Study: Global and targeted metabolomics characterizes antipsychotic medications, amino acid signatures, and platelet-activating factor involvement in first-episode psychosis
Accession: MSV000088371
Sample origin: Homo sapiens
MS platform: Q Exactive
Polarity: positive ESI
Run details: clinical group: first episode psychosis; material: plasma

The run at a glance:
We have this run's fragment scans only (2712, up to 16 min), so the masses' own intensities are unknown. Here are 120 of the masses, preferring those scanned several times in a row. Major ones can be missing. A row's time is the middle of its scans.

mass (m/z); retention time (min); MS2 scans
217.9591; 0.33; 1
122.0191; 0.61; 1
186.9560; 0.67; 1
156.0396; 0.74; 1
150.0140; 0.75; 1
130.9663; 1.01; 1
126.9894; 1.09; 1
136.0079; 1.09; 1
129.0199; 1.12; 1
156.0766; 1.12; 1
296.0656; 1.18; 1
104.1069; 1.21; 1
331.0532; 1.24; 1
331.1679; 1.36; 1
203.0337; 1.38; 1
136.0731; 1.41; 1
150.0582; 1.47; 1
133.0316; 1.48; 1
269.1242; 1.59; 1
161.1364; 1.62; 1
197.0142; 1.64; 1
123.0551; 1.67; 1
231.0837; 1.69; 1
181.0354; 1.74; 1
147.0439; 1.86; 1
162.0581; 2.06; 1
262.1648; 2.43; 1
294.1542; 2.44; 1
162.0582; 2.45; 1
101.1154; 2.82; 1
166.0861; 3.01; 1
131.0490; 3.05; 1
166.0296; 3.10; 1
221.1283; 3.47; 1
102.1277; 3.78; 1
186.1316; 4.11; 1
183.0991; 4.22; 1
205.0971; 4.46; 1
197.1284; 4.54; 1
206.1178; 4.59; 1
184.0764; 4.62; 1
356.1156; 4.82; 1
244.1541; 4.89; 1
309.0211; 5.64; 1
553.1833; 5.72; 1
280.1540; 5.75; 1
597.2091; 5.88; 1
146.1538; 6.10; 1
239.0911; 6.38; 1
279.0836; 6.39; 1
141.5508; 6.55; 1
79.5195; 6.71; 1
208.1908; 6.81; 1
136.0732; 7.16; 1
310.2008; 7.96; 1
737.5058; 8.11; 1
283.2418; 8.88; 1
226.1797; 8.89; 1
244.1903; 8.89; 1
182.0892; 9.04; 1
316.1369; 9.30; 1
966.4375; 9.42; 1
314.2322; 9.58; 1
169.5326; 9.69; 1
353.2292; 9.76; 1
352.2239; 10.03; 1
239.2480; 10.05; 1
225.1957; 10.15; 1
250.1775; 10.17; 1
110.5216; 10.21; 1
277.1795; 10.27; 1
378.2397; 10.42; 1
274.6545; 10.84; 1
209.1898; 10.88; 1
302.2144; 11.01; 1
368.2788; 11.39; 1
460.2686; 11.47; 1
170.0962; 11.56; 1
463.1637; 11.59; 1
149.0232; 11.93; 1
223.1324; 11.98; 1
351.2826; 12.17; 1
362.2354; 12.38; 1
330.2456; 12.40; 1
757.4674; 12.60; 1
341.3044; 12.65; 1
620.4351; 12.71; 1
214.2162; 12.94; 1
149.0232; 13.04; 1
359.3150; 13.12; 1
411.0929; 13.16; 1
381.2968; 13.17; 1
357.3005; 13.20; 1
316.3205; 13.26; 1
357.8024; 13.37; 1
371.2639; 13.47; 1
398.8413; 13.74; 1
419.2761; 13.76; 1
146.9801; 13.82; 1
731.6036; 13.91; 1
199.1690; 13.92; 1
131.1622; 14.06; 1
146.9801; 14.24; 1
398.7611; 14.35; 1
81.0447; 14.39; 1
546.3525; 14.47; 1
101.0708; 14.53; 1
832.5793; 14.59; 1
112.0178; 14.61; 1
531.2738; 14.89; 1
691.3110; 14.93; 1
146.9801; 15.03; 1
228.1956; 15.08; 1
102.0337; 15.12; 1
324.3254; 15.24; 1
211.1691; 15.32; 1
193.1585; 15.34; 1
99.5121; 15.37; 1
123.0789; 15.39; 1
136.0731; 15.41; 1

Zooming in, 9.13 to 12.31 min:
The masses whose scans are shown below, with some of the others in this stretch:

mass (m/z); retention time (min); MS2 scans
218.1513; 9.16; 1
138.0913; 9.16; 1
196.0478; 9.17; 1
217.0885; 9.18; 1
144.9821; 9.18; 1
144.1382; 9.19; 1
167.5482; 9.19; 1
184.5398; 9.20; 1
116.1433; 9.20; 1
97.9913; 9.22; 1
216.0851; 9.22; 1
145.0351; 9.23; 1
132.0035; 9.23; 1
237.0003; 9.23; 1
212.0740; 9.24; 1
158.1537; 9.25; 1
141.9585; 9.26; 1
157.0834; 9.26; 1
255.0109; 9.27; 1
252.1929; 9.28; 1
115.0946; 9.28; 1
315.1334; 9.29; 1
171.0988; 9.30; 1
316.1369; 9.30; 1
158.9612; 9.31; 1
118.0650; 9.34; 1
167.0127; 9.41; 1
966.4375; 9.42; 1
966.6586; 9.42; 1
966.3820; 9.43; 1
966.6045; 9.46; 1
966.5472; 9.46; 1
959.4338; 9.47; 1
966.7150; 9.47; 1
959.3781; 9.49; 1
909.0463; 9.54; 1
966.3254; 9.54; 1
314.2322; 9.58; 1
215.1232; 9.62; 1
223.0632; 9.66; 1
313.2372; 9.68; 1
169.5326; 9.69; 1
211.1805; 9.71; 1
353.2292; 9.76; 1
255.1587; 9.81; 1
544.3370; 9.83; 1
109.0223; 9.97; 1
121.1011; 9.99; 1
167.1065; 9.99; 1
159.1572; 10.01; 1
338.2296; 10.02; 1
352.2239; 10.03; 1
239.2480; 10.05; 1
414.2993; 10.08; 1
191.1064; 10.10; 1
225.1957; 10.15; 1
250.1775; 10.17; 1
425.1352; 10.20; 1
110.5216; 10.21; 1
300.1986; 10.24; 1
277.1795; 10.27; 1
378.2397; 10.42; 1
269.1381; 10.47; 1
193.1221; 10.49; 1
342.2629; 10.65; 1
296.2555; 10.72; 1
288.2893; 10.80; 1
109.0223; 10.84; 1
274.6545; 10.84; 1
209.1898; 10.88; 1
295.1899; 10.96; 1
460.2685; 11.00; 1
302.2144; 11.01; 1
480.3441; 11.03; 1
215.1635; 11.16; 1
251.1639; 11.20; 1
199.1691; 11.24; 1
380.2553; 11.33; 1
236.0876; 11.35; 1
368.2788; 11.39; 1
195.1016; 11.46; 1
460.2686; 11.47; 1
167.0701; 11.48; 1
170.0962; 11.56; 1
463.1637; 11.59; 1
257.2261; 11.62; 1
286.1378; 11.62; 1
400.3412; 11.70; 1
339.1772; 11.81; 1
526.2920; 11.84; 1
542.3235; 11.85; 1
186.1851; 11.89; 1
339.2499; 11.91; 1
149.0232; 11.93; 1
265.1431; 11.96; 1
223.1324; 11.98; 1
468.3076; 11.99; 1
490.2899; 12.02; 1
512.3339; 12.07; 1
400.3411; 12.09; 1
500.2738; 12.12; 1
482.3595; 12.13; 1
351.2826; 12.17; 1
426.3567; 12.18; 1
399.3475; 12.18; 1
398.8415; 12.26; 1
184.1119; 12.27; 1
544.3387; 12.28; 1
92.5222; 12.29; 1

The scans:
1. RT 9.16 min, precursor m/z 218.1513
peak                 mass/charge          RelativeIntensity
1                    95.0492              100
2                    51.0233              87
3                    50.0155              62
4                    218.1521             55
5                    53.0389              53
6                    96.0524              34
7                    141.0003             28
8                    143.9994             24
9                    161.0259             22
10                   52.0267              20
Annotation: Likely formula C12H21NO ([M+Na]+, ion C12H21NNaO+). Another ion of the same compound would help confirm this. (p = 0.70).
Peak formulas, by exact mass: m/z 50.0155 C4H2+•; m/z 51.0233 C4H3+ (C8H18NNaO lost); m/z 53.0389 C4H5+ (C8H16NNaO lost); m/z 95.0492 C6H7O+ (C6H14NNa lost); m/z 218.1521 precursor

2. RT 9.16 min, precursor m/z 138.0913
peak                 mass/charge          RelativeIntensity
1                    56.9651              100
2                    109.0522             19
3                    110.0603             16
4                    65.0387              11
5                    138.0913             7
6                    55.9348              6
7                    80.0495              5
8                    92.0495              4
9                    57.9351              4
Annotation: Ion formula C8H12NO+; adduct and structure open. Some main peaks are unassigned, so the spectrum may be mixed.

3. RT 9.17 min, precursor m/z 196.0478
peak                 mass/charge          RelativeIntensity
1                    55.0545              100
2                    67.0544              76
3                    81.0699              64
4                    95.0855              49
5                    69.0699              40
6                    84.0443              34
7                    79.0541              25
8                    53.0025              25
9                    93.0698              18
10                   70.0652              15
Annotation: Fragments with one fitting formula: 84.0443 C4H6NO+. Often a marker: 84.0443 (glutamate or glutamine fragment); isomers are possible.

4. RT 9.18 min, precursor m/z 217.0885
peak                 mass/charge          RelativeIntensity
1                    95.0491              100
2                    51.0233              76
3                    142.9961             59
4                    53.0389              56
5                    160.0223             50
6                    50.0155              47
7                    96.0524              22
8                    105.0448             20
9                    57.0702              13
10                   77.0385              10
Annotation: Fragments with one fitting formula: 95.0491 C6H7O+, 57.0702 C4H9+, 53.0389 C4H5+, 51.0233 C4H3+.

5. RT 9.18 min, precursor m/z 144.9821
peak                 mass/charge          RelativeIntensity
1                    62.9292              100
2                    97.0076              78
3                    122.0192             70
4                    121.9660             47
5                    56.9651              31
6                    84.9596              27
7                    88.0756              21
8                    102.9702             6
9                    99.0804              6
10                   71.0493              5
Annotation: Reads as inorganic or metal-containing ion. This scan alone may not settle the call. (p = 0.78)

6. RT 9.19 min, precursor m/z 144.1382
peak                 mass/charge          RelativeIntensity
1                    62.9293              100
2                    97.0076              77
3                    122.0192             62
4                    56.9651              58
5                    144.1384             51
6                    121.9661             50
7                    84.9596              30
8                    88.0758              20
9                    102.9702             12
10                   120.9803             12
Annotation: Likely formula C8H17NO ([M+H]+, ion C8H18NO+). Some main peaks are unassigned, so the spectrum may be mixed.

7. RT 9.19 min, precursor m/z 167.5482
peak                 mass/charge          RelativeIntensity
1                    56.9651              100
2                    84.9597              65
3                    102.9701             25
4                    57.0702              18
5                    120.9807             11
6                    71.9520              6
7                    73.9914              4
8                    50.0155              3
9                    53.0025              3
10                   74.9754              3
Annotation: Reads as inorganic or metal-containing ion. (p = 0.80)

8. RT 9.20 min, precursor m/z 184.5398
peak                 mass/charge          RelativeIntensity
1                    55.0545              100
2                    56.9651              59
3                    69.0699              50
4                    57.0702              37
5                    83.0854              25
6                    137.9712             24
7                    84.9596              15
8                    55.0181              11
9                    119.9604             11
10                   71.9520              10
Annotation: Reads as inorganic or metal-containing ion. This scan alone may not settle the call. (p = 0.78)

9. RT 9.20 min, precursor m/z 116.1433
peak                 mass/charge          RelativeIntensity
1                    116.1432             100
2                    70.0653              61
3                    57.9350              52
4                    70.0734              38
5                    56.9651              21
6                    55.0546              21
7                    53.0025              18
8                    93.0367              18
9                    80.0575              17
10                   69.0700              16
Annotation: Not annotated.

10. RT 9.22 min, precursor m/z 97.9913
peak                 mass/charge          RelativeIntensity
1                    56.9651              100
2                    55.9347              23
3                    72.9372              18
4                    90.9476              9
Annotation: Reads as inorganic or metal-containing ion. (p = 0.80)

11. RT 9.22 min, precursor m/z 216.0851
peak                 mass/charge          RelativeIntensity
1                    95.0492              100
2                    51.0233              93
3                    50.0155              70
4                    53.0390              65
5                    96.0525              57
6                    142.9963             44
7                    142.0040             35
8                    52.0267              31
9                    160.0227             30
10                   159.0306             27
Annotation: Losses from the precursor: C4H8 to 160.0227. Fragments with one fitting formula: 95.0492 C6H7O+, 53.0390 C4H5+, 51.0233 C4H3+.

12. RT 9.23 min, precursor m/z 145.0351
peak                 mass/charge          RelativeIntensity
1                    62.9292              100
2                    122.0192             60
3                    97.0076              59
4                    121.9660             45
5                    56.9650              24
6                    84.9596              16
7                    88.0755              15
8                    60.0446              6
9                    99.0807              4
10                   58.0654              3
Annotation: Unknown.

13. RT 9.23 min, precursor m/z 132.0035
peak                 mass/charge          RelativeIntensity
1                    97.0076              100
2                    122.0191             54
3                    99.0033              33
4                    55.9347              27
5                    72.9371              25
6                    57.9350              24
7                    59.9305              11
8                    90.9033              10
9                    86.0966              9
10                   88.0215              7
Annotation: Reads as inorganic or metal-containing ion. This scan alone may not settle the call. (p = 0.78)

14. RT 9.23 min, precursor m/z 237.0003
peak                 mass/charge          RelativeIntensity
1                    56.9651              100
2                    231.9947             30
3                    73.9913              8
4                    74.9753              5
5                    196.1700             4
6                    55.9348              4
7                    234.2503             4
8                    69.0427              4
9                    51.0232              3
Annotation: Probably not a sample metabolite as such: calcium adduct ion, CaC8H9N2O2S+. (p = 0.56)

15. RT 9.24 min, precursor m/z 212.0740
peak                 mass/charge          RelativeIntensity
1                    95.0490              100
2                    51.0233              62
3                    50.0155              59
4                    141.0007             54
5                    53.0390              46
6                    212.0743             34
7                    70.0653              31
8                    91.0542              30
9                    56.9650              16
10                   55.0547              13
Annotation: Best ion formula, uncertain: C10H14NO2S+. (p = 0.54).
Ranked candidates for C10H13NO2S [M+H]+: 1-(benzenesulfonyl)pyrrolidine, O=S(=O)(c1ccccc1)N1CCCC1 0.44; other 0.56
Peak formulas, by exact mass: m/z 50.0155 C4H2+•; m/z 51.0233 C4H3+ (C6H11NO2S lost); m/z 53.0390 C4H5+ (C6H9NO2S lost); m/z 55.0547 C4H7+ (C6H7NO2S lost); m/z 70.0653 C4H8N+ (C6H6O2S lost); m/z 91.0542 C7H7+ (C3H7NO2S lost); m/z 95.0490 C6H7O+ (C4H7NOS lost); m/z 141.0007 C6H5O2S+ (C4H9N lost); m/z 212.0743 precursor

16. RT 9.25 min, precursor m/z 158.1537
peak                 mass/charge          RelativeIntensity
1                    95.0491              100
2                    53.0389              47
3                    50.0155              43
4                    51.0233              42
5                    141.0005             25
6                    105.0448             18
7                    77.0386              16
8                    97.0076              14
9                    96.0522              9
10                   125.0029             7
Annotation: Best ion formula, uncertain: C9H20NO+. The call may need more than this one scan. Some main peaks are unassigned, so the spectrum may be mixed.

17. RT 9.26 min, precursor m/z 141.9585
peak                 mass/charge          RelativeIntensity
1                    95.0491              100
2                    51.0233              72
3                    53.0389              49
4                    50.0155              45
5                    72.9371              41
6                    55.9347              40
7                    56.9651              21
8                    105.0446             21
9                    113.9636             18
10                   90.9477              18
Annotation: Probably not a sample metabolite as such: iron adduct ion, FeC3H4NO2+. (p = 0.97)

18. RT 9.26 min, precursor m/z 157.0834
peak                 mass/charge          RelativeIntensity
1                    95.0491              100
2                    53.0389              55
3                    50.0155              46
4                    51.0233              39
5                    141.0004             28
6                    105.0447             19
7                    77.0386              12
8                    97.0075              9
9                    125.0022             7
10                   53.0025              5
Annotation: Ranked ion formulas (unconfirmed): C6H14NaO3+, score 0.10.

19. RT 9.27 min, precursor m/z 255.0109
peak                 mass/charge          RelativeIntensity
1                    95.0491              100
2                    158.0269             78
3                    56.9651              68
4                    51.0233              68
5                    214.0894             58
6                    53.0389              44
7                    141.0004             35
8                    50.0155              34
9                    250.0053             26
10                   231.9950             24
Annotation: Fragments with one fitting formula: 53.0389 C4H5+, 51.0233 C4H3+.

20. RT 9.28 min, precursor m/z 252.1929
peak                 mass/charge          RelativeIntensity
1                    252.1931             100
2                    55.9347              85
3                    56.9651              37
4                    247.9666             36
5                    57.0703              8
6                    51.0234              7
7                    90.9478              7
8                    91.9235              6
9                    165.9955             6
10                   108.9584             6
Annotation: Ion formula C13H27NNaO2+; adduct and structure open. Another ion of the same compound would help confirm this. Some main peaks are unassigned, so the spectrum may be mixed.

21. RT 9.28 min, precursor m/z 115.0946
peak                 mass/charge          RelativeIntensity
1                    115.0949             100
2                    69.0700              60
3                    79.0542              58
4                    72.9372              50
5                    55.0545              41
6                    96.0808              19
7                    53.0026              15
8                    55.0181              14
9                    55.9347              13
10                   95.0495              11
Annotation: [M+H]+ of C6H11NO; best candidate, uncertain: Caprolactam, OC1=NCCCCC1. The selected precursor is its M+1 isotope peak. (p = 0.67)

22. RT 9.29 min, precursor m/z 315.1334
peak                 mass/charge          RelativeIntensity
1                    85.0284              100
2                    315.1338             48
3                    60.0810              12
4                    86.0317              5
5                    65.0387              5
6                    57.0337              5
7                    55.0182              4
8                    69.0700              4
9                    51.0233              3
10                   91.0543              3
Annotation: Ion formula C17H19N2O4+; adduct and structure open. This scan alone may not settle the call. (p = 0.95).
Peak formulas, by exact mass: m/z 55.0182 C3H3O+; m/z 57.0337 C3H5O+; m/z 60.0810 C3H10N+; m/z 65.0387 C5H5+; m/z 85.0284 C4H5O2+; m/z 315.1338 precursor

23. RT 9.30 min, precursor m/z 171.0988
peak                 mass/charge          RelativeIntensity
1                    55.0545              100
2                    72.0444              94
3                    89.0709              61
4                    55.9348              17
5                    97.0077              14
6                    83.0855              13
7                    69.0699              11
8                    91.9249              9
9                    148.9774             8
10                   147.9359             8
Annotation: Not annotated.

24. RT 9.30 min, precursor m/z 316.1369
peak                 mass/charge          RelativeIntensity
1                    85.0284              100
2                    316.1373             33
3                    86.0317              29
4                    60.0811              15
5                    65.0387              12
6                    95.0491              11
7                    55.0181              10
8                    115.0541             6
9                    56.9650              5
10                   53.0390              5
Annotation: Best ion formula, uncertain: C17H19N2O4+. The selected precursor is its M+1 isotope peak. (p = 0.84)

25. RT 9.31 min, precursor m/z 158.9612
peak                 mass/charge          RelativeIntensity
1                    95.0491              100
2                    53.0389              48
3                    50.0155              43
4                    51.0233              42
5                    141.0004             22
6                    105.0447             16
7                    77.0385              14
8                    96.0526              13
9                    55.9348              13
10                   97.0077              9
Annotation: Unknown.

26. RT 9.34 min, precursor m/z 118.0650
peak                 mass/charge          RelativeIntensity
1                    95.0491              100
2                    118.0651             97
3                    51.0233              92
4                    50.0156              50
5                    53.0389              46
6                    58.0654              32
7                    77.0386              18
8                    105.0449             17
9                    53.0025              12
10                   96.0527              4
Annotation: Ion formula C8H8N+; adduct and structure open. (p = 0.99).
Peak formulas, by exact mass: m/z 50.0156 C4H2+•; m/z 51.0233 C4H3+ (C4H5N lost); m/z 53.0389 C4H5+ (C4H3N lost); m/z 77.0386 C6H5+ (C2H3N lost); m/z 118.0651 precursor

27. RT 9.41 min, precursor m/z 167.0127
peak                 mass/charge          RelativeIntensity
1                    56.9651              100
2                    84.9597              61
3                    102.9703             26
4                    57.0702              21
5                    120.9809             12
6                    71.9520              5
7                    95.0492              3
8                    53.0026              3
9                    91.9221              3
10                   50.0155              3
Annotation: Reads as inorganic or metal-containing ion. (p = 0.80)

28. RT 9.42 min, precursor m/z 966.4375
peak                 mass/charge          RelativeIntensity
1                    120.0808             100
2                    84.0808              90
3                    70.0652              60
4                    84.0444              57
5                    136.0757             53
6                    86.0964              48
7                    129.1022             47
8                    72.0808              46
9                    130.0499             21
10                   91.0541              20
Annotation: Fragments with one fitting formula: 136.0757 C8H10NO+, 130.0499 C5H8NO3+, 129.1022 C6H13N2O+, 120.0808 C8H10N+, 91.0541 C7H7+, 86.0964 C5H12N+, 84.0808 C5H10N+, 84.0444 C4H6NO+, 72.0808 C4H10N+, 70.0652 C4H8N+. Often a marker: 136.0757 (tyrosine immonium), 120.0808 (phenylalanine immonium), 91.0541 (benzyl or tropylium); isomers are possible.

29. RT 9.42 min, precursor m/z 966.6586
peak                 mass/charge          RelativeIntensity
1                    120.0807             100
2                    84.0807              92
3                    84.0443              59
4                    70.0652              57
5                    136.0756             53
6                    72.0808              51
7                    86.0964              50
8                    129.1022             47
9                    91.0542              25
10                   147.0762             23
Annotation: Fragments with one fitting formula: 147.0762 C5H11N2O3+, 136.0756 C8H10NO+, 129.1022 C6H13N2O+, 120.0807 C8H10N+, 91.0542 C7H7+, 86.0964 C5H12N+, 84.0807 C5H10N+, 84.0443 C4H6NO+, 72.0808 C4H10N+, 70.0652 C4H8N+. Often a marker: 136.0756 (tyrosine immonium), 120.0807 (phenylalanine immonium), 91.0542 (benzyl or tropylium); isomers are possible.

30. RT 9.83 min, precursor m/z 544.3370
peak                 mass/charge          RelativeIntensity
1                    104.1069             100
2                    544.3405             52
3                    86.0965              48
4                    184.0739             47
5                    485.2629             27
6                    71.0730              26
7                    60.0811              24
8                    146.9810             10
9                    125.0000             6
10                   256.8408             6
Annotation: Lipid LPC 18:1 (C26H52NO7P, [M+Na]+); chains and positions are not fixed. Another ion of the same compound would help confirm this. (p = 0.90).
Peak formulas, by exact mass: m/z 60.0811 C3H10N+; m/z 86.0965 C5H12N+; m/z 104.1069 C5H14NO+; m/z 146.9810 C2H5NaO4P+; m/z 485.2629 C23H43NaO7P+ (C3H9N lost); m/z 544.3405 precursor

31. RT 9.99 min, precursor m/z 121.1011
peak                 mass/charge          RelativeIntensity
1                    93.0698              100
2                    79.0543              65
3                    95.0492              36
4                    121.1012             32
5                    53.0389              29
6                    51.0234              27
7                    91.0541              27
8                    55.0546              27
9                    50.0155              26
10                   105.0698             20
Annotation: Ion formula C9H13+; adduct and structure open. (p = 0.99).
Ranked candidates for C9H14O [M+H-H2O]+: 5-prop-1-en-2-ylcyclohex-2-en-1-ol, C=C(C)C1CC=CC(O)C1 0.08; cyclonona-2,6-dien-1-ol, OC1C=CCCC=CCC1 0.05; 2,6-dimethylhept-5-en-3-yn-2-ol, CC(C)=CC#CC(C)(C)O 0.05; 2-methylocta-3,5,7-trien-2-ol, C=CC=CC=CC(C)(C)O 0.05; nona-3,5,7-trien-2-ol, CC=CC=CC=CC(C)O 0.05; other 0.72
Peak formulas, by exact mass: m/z 50.0155 C4H2+•; m/z 51.0234 C4H3+ (C5H10 lost); m/z 53.0389 C4H5+ (C5H8 lost); m/z 55.0546 C4H7+ (C5H6 lost); m/z 79.0543 C6H7+ (C3H6 lost); m/z 91.0541 C7H7+ (C2H6 lost); m/z 93.0698 C7H9+ (C2H4 lost); m/z 105.0698 C8H9+ (CH4 lost); m/z 121.1012 precursor

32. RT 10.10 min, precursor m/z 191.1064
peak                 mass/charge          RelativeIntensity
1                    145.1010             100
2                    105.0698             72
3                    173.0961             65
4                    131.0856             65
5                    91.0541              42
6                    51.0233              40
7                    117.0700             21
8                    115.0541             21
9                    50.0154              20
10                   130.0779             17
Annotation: Likely formula C12H14O2 ([M+H]+, ion C12H15O2+). (p = 0.92).
Peak formulas, by exact mass: m/z 50.0154 C4H2+•; m/z 51.0233 C4H3+ (C8H12O2 lost); m/z 91.0541 C7H7+ (C5H8O2 lost); m/z 105.0698 C8H9+ (C4H6O2 lost); m/z 115.0541 C9H7+ (C3H8O2 lost); m/z 117.0700 C9H9+ (C3H6O2 lost); m/z 130.0779 C10H10+•; m/z 131.0856 C10H11+ (C2H4O2 lost); m/z 145.1010 C11H13+ (CH2O2 lost); m/z 173.0961 C12H13O+ (H2O lost)

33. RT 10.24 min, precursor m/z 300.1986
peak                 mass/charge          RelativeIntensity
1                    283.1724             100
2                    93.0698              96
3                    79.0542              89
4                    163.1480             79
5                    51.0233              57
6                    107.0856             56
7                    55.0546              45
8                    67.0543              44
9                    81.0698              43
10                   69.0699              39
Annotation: Ion formula C16H30NO2S+; adduct and structure open. (p = 0.98).
Peak formulas, by exact mass: m/z 51.0233 C4H3+; m/z 55.0546 C4H7+; m/z 67.0543 C5H7+; m/z 69.0699 C5H9+; m/z 79.0542 C6H7+; m/z 81.0698 C6H9+; m/z 93.0698 C7H9+; m/z 107.0856 C8H11+ (C8H19NO2S lost); m/z 163.1480 C12H19+ (C4H11NO2S lost); m/z 283.1724 C16H27O2S+ (NH3 lost)

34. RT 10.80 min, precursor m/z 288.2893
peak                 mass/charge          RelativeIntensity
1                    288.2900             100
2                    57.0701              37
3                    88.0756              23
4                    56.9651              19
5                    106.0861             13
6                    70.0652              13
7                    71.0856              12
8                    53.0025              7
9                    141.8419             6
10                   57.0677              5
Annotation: Ion formula C17H38NO2+; adduct and structure open. (p = 1.00). Class: Fatty Acyls.
Peak formulas, by exact mass: m/z 57.0701 C4H9+; m/z 71.0856 C5H11+; m/z 288.2900 precursor

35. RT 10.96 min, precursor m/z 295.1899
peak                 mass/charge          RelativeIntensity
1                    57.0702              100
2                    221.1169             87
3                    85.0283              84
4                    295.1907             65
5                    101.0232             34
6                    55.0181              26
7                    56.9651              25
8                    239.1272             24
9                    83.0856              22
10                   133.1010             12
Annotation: Likely formula C17H26O4 ([M+H]+, ion C17H27O4+). (p = 0.84).
Peak formulas, by exact mass: m/z 55.0181 C3H3O+; m/z 57.0702 C4H9+; m/z 83.0856 C6H11+; m/z 85.0283 C4H5O2+; m/z 101.0232 C4H5O3+ (C13H22O lost); m/z 133.1010 C10H13+ (C7H14O4 lost); m/z 221.1169 C13H17O3+ (C4H10O lost); m/z 239.1272 C13H19O4+ (C4H8 lost); m/z 295.1907 precursor

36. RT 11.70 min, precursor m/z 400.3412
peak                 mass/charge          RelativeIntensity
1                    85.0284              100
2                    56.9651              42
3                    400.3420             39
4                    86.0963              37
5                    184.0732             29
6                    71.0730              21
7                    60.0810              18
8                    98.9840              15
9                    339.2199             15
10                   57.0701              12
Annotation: Ion formula C23H46NO4+; adduct and structure open. (p = 0.97). Class: Fatty Acyls.
Peak formulas, by exact mass: m/z 57.0701 C4H9+; m/z 60.0810 C3H10N+; m/z 85.0284 C4H5O2+; m/z 86.0963 C5H12N+; m/z 400.3420 precursor

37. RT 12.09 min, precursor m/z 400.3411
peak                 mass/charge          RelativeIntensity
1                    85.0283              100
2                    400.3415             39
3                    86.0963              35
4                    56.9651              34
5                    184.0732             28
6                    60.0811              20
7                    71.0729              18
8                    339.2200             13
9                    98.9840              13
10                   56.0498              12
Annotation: Ion formula C23H46NO4+; adduct and structure open. (p = 0.97). Class: Fatty Acyls.
Peak formulas, by exact mass: m/z 56.0498 C3H6N+; m/z 60.0811 C3H10N+; m/z 85.0283 C4H5O2+; m/z 86.0963 C5H12N+; m/z 400.3415 precursor

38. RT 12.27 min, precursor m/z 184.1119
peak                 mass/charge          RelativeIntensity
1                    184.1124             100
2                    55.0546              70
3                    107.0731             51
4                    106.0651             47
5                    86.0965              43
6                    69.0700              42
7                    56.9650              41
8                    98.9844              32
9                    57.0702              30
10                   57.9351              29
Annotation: Likely formula C13H13N ([M+H]+, ion C13H14N+). (p = 0.99).
Ranked candidates for C13H13N [M+H]+: 4-methyl-N-phenylaniline, Cc1ccc(Nc2ccccc2)cc1 0.09; 2-methyl-N-phenylaniline, Cc1ccccc1Nc1ccccc1 0.03; 3-Methyl-N-phenylaniline, Cc1cccc(Nc2ccccc2)c1 0.03; other 0.85
Peak formulas, by exact mass: m/z 55.0546 C4H7+ (C9H7N lost); m/z 57.0702 C4H9+ (C9H5N lost); m/z 69.0700 C5H9+ (C8H5N lost); m/z 106.0651 C7H8N+ (C6H6 lost); m/z 107.0731 C7H9N+•; m/z 184.1124 precursor

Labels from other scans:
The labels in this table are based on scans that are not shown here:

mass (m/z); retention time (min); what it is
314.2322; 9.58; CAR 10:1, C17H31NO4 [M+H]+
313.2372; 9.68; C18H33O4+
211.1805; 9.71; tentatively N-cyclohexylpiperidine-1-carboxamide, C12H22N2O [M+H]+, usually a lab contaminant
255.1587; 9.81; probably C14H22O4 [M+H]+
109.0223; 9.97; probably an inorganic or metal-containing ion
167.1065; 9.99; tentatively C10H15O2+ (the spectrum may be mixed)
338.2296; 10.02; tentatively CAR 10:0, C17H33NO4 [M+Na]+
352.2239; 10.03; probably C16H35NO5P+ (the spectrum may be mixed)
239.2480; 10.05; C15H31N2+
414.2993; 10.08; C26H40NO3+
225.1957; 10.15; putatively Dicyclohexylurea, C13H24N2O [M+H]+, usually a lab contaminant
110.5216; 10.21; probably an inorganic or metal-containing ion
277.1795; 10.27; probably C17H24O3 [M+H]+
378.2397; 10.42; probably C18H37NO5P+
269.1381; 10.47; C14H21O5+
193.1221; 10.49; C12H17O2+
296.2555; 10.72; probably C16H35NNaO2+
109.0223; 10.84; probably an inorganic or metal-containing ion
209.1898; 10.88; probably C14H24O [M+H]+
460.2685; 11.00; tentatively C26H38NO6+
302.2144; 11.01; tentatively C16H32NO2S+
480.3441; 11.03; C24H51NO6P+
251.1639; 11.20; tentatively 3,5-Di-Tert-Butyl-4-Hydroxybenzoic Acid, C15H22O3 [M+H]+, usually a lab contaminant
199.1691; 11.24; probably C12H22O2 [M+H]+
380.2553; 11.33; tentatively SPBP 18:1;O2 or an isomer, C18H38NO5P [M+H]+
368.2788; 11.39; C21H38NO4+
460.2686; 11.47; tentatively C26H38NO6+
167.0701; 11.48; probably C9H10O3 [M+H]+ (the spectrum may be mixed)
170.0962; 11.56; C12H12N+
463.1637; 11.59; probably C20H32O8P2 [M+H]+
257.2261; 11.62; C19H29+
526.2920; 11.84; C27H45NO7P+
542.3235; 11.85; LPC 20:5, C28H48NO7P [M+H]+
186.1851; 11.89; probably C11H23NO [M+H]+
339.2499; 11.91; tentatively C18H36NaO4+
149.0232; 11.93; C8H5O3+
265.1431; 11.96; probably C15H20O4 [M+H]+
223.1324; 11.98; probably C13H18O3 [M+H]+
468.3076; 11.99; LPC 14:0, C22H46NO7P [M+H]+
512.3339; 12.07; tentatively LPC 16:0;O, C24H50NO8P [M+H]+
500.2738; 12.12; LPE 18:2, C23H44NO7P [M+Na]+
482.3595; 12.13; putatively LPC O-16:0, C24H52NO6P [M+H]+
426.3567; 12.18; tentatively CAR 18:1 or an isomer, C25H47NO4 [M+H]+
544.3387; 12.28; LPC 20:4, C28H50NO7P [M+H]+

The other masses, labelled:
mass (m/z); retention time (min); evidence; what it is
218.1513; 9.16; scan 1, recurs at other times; probably C12H21NO [M+Na]+ (perhaps background, or a peak's tail)
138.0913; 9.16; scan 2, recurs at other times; probably C8H12NO+ (the spectrum may be mixed) (perhaps background, or a peak's tail)
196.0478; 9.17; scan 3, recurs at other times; unassigned (perhaps background, or a peak's tail)
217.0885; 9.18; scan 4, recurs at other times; unassigned (perhaps background, or a peak's tail)
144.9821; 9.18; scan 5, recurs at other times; probably an inorganic or metal-containing ion (perhaps background, or a peak's tail)
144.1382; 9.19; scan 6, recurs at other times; probably C8H17NO [M+H]+ (the spectrum may be mixed) (perhaps background, or a peak's tail)
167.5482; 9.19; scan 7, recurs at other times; probably an inorganic or metal-containing ion (perhaps background, or a peak's tail)
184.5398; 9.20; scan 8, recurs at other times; probably an inorganic or metal-containing ion (perhaps background, or a peak's tail)
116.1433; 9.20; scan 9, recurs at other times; unassigned (perhaps background, or a peak's tail)
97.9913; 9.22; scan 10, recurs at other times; probably an inorganic or metal-containing ion (perhaps background, or a peak's tail)
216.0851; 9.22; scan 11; unassigned
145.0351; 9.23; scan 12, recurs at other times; unassigned (perhaps background, or a peak's tail)
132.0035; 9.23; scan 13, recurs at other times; probably an inorganic or metal-containing ion (perhaps background, or a peak's tail)
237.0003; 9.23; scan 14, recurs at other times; probably a calcium adduct ion (perhaps background, or a peak's tail)
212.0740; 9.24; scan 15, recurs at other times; tentatively C10H14NO2S+ (perhaps background, or a peak's tail)
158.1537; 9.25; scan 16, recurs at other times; tentatively C9H20NO+ (the spectrum may be mixed) (perhaps background, or a peak's tail)
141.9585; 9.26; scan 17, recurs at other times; probably an iron adduct ion (perhaps background, or a peak's tail)
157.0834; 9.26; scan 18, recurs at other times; unassigned (perhaps background, or a peak's tail)
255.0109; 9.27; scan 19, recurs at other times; unassigned (perhaps background, or a peak's tail)
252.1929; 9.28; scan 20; probably C13H27NNaO2+ (the spectrum may be mixed)
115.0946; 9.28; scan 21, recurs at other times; perhaps an isotope peak of C6H12NO+ (perhaps background, or a peak's tail)
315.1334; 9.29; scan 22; probably C17H19N2O4+
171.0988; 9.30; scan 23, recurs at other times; unassigned (perhaps background, or a peak's tail)
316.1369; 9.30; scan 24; perhaps an isotope peak of C17H19N2O4+
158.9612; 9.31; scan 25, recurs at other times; unassigned (perhaps background, or a peak's tail)
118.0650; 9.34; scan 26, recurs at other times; C8H8N+ (perhaps background, or a peak's tail)
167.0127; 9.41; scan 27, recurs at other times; probably an inorganic or metal-containing ion (perhaps background, or a peak's tail)
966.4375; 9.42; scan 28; unassigned
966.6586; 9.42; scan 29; unassigned
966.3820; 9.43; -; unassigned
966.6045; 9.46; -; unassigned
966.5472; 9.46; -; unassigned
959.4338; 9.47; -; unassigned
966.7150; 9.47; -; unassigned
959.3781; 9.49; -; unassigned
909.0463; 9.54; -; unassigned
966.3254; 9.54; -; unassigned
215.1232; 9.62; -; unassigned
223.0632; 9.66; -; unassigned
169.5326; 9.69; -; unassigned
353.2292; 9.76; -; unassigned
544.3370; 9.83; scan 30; likely LPC 18:1, C26H52NO7P [M+Na]+
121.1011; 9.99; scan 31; C9H13+
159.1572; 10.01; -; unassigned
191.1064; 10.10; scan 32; probably C12H14O2 [M+H]+
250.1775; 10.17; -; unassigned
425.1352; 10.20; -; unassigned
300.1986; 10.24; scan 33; C16H30NO2S+
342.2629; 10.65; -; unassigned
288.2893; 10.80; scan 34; C17H38NO2+
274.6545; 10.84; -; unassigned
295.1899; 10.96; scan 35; probably C17H26O4 [M+H]+
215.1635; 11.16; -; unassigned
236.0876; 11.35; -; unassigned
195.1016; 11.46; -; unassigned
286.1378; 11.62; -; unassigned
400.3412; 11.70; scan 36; C23H46NO4+
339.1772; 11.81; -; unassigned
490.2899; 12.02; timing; probably [M+Na]+ of the molecule that gives 468.3076 (LPC 14:0)
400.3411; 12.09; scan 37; C23H46NO4+
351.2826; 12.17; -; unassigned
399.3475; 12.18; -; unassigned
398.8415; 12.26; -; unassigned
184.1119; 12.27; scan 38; probably C13H13N [M+H]+
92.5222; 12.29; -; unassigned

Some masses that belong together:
- At 11.99 min, 2 masses probably come from one molecule, LPC 14:0 (C22H46NO7P): 468.3076 [M+H]+ and 490.2899 [M+Na]+.